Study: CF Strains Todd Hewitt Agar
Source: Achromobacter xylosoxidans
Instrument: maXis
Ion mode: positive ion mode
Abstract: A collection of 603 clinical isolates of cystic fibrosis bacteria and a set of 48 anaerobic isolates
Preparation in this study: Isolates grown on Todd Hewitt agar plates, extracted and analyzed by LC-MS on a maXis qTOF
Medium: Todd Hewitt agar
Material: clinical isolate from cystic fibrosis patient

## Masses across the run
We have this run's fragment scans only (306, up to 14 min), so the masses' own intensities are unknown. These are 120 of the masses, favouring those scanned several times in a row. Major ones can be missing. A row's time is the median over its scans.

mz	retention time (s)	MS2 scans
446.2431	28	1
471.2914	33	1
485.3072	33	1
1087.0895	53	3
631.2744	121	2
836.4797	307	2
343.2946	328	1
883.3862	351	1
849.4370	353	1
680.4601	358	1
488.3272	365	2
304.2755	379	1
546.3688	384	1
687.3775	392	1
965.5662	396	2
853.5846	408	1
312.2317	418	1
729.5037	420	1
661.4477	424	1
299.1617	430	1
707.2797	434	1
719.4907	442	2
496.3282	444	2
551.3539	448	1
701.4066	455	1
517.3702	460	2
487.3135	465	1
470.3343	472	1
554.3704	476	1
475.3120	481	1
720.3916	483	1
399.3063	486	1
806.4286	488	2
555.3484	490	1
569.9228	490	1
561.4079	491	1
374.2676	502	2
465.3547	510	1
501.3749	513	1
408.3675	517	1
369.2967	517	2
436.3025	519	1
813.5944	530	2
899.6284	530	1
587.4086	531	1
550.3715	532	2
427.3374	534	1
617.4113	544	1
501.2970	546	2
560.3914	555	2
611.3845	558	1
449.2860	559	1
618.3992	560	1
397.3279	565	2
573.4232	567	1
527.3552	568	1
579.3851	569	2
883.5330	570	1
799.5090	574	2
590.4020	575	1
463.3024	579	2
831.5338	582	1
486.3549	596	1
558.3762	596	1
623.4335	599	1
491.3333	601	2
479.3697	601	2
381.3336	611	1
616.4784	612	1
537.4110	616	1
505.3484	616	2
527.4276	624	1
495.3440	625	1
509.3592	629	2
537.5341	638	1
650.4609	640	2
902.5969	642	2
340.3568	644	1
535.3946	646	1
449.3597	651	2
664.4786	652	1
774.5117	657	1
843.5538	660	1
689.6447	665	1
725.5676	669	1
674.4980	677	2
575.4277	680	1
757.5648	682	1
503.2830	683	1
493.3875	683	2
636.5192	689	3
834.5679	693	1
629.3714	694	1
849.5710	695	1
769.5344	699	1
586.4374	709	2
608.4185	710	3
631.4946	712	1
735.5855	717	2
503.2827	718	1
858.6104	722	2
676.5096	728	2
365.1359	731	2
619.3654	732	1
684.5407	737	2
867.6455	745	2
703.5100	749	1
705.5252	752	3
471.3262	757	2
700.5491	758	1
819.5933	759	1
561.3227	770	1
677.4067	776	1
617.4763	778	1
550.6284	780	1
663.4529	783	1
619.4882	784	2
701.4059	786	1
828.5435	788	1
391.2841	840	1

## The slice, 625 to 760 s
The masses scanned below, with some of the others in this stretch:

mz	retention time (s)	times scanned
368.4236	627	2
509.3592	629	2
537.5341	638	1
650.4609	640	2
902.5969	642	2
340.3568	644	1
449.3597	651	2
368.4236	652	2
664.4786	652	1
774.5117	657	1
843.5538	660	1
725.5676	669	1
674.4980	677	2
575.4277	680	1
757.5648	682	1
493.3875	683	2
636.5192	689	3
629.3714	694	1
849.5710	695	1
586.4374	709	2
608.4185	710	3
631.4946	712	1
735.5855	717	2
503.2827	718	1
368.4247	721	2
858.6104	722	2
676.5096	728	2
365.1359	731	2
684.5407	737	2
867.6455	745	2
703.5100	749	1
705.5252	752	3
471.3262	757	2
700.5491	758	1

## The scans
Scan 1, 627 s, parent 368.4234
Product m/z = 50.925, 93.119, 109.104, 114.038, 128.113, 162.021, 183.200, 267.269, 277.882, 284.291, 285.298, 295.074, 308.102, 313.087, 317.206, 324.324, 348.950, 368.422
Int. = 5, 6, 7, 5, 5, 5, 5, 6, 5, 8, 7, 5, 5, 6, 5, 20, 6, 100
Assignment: Tentative composition C25H54N+. This scan alone may not settle the call.

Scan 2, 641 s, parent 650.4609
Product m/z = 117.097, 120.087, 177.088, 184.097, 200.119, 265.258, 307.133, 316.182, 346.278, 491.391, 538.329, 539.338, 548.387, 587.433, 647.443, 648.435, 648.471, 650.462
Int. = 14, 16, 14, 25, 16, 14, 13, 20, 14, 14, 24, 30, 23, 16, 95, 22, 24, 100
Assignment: No formula scored well. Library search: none.

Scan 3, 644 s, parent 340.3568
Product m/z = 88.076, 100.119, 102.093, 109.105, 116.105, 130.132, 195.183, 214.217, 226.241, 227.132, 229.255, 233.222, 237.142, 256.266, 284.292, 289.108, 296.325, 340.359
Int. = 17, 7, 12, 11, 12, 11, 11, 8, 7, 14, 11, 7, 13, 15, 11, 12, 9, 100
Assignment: Tentative composition C22H46NO+. This spectrum alone may not be enough to confirm it.

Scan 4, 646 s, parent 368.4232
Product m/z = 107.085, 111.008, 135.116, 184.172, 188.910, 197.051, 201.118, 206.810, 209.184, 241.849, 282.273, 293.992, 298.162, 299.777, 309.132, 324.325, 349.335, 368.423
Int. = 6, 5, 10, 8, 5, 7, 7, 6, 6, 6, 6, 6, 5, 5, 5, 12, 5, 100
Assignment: Tentative composition C25H54N+. This scan alone may not settle the call.

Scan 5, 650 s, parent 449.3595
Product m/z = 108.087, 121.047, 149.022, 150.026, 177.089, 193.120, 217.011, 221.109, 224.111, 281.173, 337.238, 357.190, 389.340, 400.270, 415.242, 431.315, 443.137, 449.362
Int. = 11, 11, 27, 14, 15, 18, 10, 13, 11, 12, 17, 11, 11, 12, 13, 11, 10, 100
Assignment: Tentative composition C26H50NaO4+. This spectrum alone may not be enough to confirm it.

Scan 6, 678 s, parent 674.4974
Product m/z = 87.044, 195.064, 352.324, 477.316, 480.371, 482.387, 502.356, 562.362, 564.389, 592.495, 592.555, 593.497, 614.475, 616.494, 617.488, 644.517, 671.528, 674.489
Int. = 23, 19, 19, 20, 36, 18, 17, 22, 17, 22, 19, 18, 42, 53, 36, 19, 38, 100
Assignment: Precursor loses C2H4O2 to 614.475. Small ions: 87.044 C4H7O2+. No formula scored well. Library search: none.

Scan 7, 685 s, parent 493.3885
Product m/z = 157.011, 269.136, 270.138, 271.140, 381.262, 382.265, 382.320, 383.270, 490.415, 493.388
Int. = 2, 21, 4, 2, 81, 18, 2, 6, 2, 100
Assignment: C28H54NaO5+; most likely C28H54O5 as [M+Na]+. No structure assigned.
Fragment ions: 381.262: C20H38NaO5+; 493.388: C28H54NaO5+ precursor
Chance of each structure for C28H54O5 [M+Na]+: 2-ethylhexyl 6-[6-(2-ethylhexoxy)-6-oxohexoxy]hexanoate, CCCCC(CC)COC(=O)CCCCCOCCCCCC(=O)OCC(CC)CCCC: 0.21; CCCCC(CC)COC(=O)CC(OCC(CC)CCCC)C(=O)OCC(CC)CCCC (in silico): 0.03; something else: 0.76

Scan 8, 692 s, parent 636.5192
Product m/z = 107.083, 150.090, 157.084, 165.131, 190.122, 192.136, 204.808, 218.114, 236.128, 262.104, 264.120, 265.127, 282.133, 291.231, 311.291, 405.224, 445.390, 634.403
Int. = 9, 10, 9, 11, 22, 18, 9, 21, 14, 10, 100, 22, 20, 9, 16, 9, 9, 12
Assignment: Tentative composition C38H70NO6+.
Fragment ions: 150.090: C9H12NO+; 190.122: C12H16NO+; 192.136: C12H18NO+; 236.128: C13H18NO3+; 262.104: C14H16NO4+; 264.120: C14H18NO4+; 282.133: C14H20NO5+; 291.231: C19H31O2+; 311.291: C20H39O2+

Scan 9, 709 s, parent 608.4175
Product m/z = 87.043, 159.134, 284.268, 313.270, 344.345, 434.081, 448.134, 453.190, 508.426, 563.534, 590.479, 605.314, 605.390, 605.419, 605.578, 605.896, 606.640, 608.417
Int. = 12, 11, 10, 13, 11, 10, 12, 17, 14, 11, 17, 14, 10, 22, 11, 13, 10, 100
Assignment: Tentative composition C36H60NNaO3P+. Another ion of the same compound would help confirm this.

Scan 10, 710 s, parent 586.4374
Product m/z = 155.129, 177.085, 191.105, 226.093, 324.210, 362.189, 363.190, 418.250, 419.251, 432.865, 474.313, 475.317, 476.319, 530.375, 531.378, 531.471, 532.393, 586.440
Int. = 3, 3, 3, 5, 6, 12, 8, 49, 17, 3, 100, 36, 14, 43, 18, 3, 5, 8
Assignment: C36H61NO3P+; most likely C36H60NO3P as [M+H]+. No structure assigned.
Fragment ions: 362.189: C20H29NO3P+; 418.250: C24H37NO3P+; 474.313: C28H45NO3P+; 530.375: C32H53NO3P+ (loss of C4H8); 532.393: C32H55NO3P+ (loss of C4H6); 586.440: C36H61NO3P+ precursor
Chance of each structure for C36H60NO3P [M+H]+: CCCCN(CCCC)P(=O)(Oc1ccc(C(C)(C)C)cc1C(C)(C)C)Oc1ccc(C(C)(C)C)cc1C(C)(C)C (in silico): 0.11; CC(C)(C)c1cc(C(C)(C)C)c(OP(N)(=O)Oc2c(C(C)(C)C)cc(C(C)(C)C)cc2C(C)(C)C)c(C(C)(C)C)c1 (in silico): 0.03; something else: 0.86

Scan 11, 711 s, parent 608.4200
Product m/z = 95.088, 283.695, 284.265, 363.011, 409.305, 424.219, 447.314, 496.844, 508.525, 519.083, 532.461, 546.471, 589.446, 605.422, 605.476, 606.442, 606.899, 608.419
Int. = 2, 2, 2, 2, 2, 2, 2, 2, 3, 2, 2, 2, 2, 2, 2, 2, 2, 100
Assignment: Appears at about the same time as scan 10, and the two masses fit one molecule, C36H60NO3P, as [M+H]+ there and [M+Na]+ here. So this ion is probably C36H60NNaO3P+.

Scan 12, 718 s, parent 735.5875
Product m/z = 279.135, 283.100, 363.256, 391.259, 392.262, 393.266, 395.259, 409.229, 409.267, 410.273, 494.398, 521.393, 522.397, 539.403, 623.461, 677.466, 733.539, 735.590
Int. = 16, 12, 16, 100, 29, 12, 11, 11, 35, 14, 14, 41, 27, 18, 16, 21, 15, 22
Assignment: Tentative composition C43H79N2O7+.
Fragment ions: 395.259: C26H35O3+; 409.229: C21H33N2O6+; 409.267: C22H37N2O5+; 521.393: C30H53N2O5+; 539.403: C30H55N2O6+; 623.461: C35H63N2O7+; 735.590: C43H79N2O7+ precursor
Chance of each structure for C43H78N2O7 [M+H]+: CCCCC=CCC=CC(CCCCCCC(=O)NCC(=O)NC(CO)C(=O)O)OC(=O)CCCCCCCCCCCCCCCCCCCC: 0.14; CCCCCCCC=CC(CCCCCCC(=O)NCC(=O)NC(CO)C(=O)O)OC(=O)CCCCCCCCCC=CCCCCCCCCC: 0.09; something else: 0.77

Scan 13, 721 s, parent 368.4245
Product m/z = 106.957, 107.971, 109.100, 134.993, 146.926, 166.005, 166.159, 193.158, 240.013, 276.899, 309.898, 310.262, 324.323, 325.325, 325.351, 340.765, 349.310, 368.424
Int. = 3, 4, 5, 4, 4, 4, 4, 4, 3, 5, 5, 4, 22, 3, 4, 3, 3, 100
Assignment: Tentative composition C25H54N+. This scan alone may not settle the call.

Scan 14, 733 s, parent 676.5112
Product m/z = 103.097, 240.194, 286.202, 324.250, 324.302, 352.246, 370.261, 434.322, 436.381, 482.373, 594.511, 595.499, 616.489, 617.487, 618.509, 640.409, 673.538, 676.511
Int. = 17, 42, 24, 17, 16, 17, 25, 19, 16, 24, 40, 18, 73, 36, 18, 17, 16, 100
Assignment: Precursor loses C2H4O2 to 616.489. Small ions: 103.097 C3H11N4+. No formula scored well. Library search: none.

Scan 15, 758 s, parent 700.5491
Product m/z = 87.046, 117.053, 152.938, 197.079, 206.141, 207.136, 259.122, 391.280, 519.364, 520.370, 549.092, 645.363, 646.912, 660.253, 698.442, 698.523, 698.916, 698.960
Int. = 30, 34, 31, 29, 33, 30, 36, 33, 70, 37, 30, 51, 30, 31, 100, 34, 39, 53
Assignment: Small ions: 117.053 C5H9O3+. No formula scored well. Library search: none.

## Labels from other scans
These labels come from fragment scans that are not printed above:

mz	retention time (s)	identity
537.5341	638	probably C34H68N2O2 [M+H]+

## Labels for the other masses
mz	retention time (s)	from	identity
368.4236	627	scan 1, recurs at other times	tentatively C25H54N+ (perhaps background, or a peak's tail)
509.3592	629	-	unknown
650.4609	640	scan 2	unknown
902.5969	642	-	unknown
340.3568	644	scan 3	tentatively C22H46NO+
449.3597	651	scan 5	tentatively C26H50NaO4+
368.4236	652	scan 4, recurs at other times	tentatively C25H54N+ (perhaps background, or a peak's tail)
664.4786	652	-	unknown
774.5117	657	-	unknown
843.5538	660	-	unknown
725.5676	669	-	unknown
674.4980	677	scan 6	unknown
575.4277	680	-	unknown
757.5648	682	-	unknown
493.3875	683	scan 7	probably C28H54O5 [M+Na]+
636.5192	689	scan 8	tentatively C38H70NO6+
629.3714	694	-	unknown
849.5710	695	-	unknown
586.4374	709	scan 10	probably C36H60NO3P [M+H]+
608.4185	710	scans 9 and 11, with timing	probably [M+Na]+ of the molecule that gives 586.4374 (C36H60NO3P)
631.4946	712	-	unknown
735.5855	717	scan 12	tentatively C43H79N2O7+
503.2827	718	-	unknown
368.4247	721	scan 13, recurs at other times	tentatively C25H54N+ (perhaps background, or a peak's tail)
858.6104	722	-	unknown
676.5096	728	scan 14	unknown
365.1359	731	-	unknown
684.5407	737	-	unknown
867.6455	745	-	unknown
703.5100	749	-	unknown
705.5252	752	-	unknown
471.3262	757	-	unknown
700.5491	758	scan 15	unknown

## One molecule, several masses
- At 709 s, 2 masses probably come from one molecule, C36H60NO3P: 586.4374 [M+H]+ and 608.4185 [M+Na]+.